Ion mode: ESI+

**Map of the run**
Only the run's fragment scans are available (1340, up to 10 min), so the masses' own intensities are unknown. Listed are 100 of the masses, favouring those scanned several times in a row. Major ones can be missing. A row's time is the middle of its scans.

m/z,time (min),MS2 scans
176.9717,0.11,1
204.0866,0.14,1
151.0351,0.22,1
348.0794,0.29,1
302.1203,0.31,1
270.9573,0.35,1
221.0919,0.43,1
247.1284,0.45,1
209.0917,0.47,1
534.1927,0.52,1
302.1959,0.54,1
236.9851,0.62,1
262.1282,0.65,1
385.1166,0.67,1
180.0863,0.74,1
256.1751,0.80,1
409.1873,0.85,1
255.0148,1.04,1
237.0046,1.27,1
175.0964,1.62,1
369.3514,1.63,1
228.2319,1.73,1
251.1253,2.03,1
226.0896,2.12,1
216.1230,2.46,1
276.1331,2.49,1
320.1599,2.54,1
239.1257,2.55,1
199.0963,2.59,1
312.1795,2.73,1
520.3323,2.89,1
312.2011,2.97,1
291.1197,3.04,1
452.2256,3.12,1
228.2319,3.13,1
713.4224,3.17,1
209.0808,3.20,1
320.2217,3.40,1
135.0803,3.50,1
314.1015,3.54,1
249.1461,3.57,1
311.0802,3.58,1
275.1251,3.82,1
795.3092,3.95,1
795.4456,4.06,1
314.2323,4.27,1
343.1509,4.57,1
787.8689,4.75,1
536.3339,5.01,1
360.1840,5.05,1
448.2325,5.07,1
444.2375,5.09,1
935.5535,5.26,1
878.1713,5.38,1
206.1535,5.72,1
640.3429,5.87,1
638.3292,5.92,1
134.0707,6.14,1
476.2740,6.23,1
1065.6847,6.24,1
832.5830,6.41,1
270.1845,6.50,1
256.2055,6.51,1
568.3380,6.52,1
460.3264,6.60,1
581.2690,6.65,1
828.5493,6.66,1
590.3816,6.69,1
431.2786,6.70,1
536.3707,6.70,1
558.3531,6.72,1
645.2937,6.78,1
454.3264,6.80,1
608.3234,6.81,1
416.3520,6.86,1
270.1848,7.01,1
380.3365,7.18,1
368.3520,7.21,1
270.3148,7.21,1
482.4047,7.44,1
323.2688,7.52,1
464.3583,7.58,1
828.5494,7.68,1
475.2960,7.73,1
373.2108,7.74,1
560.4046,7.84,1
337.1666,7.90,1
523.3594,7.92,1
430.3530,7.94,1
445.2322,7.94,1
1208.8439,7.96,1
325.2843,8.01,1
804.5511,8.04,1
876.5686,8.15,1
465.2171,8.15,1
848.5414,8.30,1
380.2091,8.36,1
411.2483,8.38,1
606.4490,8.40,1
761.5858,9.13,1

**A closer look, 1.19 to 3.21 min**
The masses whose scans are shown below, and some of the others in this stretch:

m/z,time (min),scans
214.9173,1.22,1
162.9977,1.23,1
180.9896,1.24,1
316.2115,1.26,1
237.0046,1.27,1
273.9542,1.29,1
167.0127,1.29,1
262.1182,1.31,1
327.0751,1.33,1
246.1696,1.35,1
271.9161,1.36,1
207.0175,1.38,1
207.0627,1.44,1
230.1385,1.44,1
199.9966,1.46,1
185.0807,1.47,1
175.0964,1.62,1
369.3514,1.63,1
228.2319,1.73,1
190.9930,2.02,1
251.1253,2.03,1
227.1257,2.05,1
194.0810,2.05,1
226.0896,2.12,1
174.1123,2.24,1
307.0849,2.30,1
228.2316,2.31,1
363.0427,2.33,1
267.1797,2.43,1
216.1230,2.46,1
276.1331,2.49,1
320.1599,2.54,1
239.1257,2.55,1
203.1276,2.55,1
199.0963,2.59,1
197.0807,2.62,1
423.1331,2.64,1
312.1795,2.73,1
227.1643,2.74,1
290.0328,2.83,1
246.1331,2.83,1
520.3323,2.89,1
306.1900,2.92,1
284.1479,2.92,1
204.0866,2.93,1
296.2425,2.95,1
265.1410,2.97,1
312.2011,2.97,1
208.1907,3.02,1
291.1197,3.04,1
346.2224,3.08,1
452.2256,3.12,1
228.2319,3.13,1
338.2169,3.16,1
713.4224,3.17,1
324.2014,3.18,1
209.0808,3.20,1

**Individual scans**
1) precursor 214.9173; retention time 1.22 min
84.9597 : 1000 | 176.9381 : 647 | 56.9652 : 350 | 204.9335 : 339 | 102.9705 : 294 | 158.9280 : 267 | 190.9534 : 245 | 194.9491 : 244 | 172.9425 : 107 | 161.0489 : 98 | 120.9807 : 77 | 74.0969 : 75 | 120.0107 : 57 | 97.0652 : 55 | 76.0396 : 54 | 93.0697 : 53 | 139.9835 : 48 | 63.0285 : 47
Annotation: Reads as inorganic or metal-containing ion. Estimated probability 0.80.

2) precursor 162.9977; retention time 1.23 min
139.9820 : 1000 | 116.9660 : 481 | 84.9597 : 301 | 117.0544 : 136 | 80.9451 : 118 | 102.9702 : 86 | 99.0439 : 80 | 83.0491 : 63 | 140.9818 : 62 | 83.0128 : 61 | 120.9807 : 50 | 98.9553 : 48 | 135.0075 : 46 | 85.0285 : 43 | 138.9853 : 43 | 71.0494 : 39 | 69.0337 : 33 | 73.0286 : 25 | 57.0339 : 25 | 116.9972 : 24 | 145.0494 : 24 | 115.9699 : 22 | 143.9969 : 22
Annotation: Reads as inorganic or metal-containing ion. This scan alone may not settle the call. Estimated probability 0.78.

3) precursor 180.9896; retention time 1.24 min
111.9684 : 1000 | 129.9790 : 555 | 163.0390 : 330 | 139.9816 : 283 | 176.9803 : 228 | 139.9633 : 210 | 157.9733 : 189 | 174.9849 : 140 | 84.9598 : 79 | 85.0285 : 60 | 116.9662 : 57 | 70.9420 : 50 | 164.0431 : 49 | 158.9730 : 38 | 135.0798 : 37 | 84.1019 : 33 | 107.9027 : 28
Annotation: Reads as inorganic or metal-containing ion. Estimated probability 0.80.

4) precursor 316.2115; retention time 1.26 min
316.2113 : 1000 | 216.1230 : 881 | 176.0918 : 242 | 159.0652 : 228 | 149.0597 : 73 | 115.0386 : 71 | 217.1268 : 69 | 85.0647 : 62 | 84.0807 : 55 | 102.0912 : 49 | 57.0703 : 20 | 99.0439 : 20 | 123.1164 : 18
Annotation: [M+H]+ of C16H29NO5; best candidate, uncertain: COC(=O)CCC(=O)OCCN1C(C)(C)CC(O)CC1(C)C. Estimated probability 0.65.
Peaks:
84.0807 = C5H10N+
85.0647 = C5H9O+
102.0912 = C5H12NO+
115.0386 = C5H7O3+
149.0597 = C9H9O2+
159.0652 = C7H11O4+
176.0918 = C7H14NO4+
216.1230 = C10H18NO4+
316.2113 = C16H30NO5+ (precursor)
Structure candidates for C16H29NO5 [M+H]+, most likely first:
COC(=O)CCC(=O)OCCN1C(C)(C)CC(O)CC1(C)C: 0.65
C=C(CC(=O)OC)OOCCN1C(C)(C)CC(O)CC1(C)C: 0.06
COC(=O)CCC(=O)OCCN1C(C)(C)CCC(O)C1(C)C: 0.03
not listed: 0.26

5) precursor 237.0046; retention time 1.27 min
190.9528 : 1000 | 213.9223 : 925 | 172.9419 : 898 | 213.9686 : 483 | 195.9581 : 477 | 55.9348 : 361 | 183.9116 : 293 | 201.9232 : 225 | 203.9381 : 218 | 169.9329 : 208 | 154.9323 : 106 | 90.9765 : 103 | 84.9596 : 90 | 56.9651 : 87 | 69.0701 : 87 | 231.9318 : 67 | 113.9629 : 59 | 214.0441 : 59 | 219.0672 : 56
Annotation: Reads as inorganic or metal-containing ion. Estimated probability 0.65.

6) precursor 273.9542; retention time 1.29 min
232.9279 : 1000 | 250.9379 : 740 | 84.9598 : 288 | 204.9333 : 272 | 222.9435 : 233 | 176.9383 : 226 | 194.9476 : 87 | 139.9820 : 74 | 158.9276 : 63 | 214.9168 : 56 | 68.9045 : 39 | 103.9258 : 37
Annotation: Reads as inorganic or metal-containing ion. Estimated probability 0.80.

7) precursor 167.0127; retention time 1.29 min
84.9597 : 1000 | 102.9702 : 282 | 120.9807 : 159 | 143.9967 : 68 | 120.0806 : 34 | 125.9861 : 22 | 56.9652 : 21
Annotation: Reads as inorganic or metal-containing ion. Estimated probability 0.80.

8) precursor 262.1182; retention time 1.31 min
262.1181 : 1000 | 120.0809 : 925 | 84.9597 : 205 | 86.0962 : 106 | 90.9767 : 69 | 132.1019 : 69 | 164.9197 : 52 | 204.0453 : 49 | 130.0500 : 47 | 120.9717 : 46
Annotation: Best ion formula, uncertain: C13H16N3O3+. Estimated probability 0.85. Class: Carboxylic acids and derivatives. This scan alone may not settle the call.
Peaks:
86.0962 = C5H12N+
120.0809 = C8H10N+
130.0500 = C5H8NO3+
262.1181 = C13H16N3O3+ (precursor)

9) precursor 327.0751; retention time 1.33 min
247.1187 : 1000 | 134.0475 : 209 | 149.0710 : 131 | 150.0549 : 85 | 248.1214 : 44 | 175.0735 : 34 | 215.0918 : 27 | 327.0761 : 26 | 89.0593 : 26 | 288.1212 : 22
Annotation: Best ion formula, uncertain: C12H15N4O5S+. Estimated probability 0.68.
Peaks:
134.0475 = C7H6N2O+•
149.0710 = C8H9N2O+
150.0549 = C8H8NO2+
247.1187 = C12H15N4O2+ (loss of SO3)
327.0761 = C12H15N4O5S+ (precursor)

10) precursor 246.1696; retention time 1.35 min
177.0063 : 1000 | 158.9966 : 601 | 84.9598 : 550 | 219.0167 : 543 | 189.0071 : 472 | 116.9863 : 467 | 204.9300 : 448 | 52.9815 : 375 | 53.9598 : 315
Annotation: Best ion formula, uncertain: C12H24NO4+. This scan alone may not settle the call. Much of the strong signal is not assigned to this ion.

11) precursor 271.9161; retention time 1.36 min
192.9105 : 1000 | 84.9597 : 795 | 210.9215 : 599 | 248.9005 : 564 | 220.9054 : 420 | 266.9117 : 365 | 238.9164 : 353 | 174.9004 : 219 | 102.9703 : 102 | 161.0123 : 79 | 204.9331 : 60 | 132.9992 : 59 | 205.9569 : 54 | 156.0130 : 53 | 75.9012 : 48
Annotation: Reads as inorganic or metal-containing ion. Estimated probability 0.80.

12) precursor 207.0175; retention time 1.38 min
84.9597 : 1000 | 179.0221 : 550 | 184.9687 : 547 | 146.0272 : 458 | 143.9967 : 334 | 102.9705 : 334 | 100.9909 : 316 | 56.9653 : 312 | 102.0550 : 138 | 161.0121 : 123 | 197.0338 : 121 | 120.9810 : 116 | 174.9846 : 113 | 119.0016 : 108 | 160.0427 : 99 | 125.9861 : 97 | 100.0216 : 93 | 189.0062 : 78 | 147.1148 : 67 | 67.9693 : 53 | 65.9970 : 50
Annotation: Reads as calcium adduct ion (CaC5H11O6+). Estimated probability 0.85.

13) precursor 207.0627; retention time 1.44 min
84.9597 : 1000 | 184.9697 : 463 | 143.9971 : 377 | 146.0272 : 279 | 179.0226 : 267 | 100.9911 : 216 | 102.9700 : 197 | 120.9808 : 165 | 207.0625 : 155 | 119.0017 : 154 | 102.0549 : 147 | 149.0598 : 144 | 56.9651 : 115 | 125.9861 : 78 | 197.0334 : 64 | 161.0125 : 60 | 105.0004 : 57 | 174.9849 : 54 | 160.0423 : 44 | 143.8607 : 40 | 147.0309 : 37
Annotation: Composition C9H12NaO4+; not identified further. Another ion of the same compound would help confirm this. Much of the strong signal is not assigned to this ion.

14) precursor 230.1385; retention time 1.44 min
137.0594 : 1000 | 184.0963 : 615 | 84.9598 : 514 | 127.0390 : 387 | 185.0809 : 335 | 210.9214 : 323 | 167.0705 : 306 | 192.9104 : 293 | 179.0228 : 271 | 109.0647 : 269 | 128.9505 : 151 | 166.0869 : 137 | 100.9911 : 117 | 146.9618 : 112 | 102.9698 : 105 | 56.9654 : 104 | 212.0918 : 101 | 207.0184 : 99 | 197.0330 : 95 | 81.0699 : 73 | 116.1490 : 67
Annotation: Best ion formula, uncertain: C11H20NO4+. Estimated probability 0.54.
Peaks:
81.0699 = C6H9+
109.0647 = C7H9O+
127.0390 = C6H7O3+
137.0594 = C8H9O2+
166.0869 = C9H12NO2+
167.0705 = C9H11O3+
184.0963 = C9H14NO3+ (loss of C2H6O)
185.0809 = C9H13O4+ (loss of C2H7N)

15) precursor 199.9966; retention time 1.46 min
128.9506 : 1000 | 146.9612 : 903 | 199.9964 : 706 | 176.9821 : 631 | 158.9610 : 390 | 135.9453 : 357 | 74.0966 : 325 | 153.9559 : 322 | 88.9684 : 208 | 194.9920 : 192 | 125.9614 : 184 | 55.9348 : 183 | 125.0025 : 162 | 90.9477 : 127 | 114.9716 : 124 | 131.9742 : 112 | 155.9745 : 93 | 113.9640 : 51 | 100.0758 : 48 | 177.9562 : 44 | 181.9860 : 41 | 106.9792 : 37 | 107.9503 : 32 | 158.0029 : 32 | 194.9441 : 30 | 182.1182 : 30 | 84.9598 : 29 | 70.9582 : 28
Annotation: Reads as inorganic or metal-containing ion. Estimated probability 0.80.

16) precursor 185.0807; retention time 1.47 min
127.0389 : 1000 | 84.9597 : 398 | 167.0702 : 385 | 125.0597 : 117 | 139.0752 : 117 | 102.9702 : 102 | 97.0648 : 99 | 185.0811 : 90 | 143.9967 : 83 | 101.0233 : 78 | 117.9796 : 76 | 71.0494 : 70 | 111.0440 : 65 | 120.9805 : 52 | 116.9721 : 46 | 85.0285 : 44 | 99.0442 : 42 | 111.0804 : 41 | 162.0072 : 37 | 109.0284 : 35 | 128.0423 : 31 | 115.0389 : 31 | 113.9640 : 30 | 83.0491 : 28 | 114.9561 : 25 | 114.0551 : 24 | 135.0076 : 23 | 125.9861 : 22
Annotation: Ion C9H13O4+, likely [M+H]+ of C9H12O4; structure open. Estimated probability 0.80.
Peaks:
71.0494 = C4H7O+
85.0285 = C4H5O2+
97.0648 = C6H9O+ (loss of C3H4O3)
99.0442 = C5H7O2+ (loss of C4H6O2)
101.0233 = C4H5O3+ (loss of C5H8O)
111.0440 = C6H7O2+ (loss of C3H6O2)
111.0804 = C7H11O+ (loss of C2H2O3)
125.0597 = C7H9O2+ (loss of C2H4O2)
127.0389 = C6H7O3+ (loss of C3H6O)
139.0752 = C8H11O2+ (loss of CH2O2)
167.0702 = C9H11O3+ (loss of H2O)
185.0811 = C9H13O4+ (precursor)

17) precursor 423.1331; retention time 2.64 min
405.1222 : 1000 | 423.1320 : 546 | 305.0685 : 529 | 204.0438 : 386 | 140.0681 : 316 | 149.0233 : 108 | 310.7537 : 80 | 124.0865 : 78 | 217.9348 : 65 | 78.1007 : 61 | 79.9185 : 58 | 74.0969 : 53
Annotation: Mass differences fit H2O to 405.1222. By mass alone: 124.0865 C6H10N3+, 74.0969 C4H12N+. Candidate ion formulas, none certain: C16H17F2N8O4+, score 0.50; C19H16FN8O3+, score 0.50.

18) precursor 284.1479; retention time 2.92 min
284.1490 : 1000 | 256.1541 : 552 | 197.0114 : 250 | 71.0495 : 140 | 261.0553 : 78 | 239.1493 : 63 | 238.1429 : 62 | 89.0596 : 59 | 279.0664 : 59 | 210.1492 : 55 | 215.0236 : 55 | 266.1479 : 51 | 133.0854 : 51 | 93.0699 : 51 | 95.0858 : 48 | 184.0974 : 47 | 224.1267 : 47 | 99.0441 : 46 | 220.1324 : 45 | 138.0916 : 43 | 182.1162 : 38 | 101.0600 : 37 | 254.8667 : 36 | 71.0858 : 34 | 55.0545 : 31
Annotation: Mass differences fit CO to 256.1541, CH2O2 to 238.1429. By mass alone: 138.0916 C8H12NO+, 101.0600 C5H9O2+, 99.0441 C5H7O2+, 95.0858 C7H11+, 93.0699 C7H9+, 89.0596 C4H9O2+, 71.0858 C5H11+, 71.0495 C4H7O+, 55.0545 C4H7+.

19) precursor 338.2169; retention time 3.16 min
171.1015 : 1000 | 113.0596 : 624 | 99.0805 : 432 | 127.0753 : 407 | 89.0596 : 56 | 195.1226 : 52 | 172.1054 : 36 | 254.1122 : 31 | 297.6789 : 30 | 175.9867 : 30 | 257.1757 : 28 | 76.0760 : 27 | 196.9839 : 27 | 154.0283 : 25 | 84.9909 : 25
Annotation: Ion C15H32NO7+, likely [M+NH4]+ of C15H28O7; structure open. Estimated probability 0.98. Class: Fatty Acyls.
Peaks:
89.0596 = C4H9O2+
99.0805 = C6H11O+
113.0596 = C6H9O2+
127.0753 = C7H11O2+
171.1015 = C9H15O3+
195.1226 = C8H19O5+
Structure candidates for C15H28O7 [M+NH4]+, most likely first:
CC(=O)CCCCC(=O)OCCOCCOCCOCCO (in silico): 0.14
CC(=O)CCC(C)C(=O)OCCOCCOCCOCCO (in silico): 0.10
not listed: 0.76

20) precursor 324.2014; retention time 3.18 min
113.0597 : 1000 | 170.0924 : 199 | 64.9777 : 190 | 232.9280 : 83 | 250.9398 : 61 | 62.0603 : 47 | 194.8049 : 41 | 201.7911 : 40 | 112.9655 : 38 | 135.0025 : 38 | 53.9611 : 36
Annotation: Best ion formula, uncertain: C14H30NO7+. Another ion of the same compound would help confirm this. Estimated probability 0.58.
Peaks:
62.0603 = C2H8NO+
113.0597 = C6H9O2+

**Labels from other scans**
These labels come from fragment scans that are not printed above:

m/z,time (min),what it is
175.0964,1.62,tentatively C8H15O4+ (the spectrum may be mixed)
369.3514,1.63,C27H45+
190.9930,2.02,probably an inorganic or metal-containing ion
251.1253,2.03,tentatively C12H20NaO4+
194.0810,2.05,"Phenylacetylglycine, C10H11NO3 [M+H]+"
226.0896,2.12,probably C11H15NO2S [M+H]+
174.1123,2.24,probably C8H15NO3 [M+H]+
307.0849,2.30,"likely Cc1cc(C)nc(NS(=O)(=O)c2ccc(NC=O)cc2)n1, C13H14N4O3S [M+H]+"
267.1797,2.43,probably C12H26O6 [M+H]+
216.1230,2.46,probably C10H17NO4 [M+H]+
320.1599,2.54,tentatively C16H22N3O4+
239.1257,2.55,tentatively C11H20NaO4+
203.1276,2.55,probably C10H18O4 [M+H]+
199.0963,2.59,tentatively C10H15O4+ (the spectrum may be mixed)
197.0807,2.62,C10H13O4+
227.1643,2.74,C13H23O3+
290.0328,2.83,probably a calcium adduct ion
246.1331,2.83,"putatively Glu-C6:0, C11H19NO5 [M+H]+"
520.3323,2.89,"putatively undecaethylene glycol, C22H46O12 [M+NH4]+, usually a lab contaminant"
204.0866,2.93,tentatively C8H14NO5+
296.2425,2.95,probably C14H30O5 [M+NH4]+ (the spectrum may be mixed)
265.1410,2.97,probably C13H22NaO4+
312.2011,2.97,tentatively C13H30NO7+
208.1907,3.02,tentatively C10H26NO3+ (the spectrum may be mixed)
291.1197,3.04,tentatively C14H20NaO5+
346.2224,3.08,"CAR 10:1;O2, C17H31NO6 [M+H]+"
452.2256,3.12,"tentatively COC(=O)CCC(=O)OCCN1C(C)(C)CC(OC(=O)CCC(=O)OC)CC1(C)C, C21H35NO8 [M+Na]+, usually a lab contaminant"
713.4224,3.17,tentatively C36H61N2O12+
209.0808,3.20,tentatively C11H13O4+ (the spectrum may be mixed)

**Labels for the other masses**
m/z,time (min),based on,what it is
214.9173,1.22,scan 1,probably an inorganic or metal-containing ion
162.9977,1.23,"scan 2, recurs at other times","probably an inorganic or metal-containing ion (perhaps background, or a peak's tail)"
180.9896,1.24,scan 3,probably an inorganic or metal-containing ion
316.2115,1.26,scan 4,"tentatively COC(=O)CCC(=O)OCCN1C(C)(C)CC(O)CC1(C)C, C16H29NO5 [M+H]+, usually a lab contaminant"
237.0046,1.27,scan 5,probably an inorganic or metal-containing ion
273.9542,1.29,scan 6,probably an inorganic or metal-containing ion
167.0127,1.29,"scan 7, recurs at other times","probably an inorganic or metal-containing ion (perhaps background, or a peak's tail)"
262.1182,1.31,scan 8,tentatively C13H16N3O3+
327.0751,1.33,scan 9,tentatively C12H15N4O5S+
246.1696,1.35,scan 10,tentatively C12H24NO4+ (the spectrum may be mixed)
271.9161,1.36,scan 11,probably an inorganic or metal-containing ion
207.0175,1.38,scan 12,probably a calcium adduct ion
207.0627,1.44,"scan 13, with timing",probably [M+Na]+ of the molecule that gives 185.0807 (C9H12O4)
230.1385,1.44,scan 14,tentatively C11H20NO4+
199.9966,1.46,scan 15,probably an inorganic or metal-containing ion
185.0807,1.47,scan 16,probably C9H12O4 [M+H]+
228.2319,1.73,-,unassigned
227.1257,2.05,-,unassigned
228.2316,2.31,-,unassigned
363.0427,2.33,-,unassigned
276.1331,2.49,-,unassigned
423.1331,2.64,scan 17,unassigned
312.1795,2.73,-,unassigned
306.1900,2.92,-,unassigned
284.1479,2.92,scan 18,unassigned
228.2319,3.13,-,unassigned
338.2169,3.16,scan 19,probably C15H28O7 [M+NH4]+
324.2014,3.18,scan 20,tentatively C14H30NO7+

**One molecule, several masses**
- At 1.47 min, 2 masses probably come from one molecule, C9H12O4: 185.0807 [M+H]+ and 207.0627 [M+Na]+.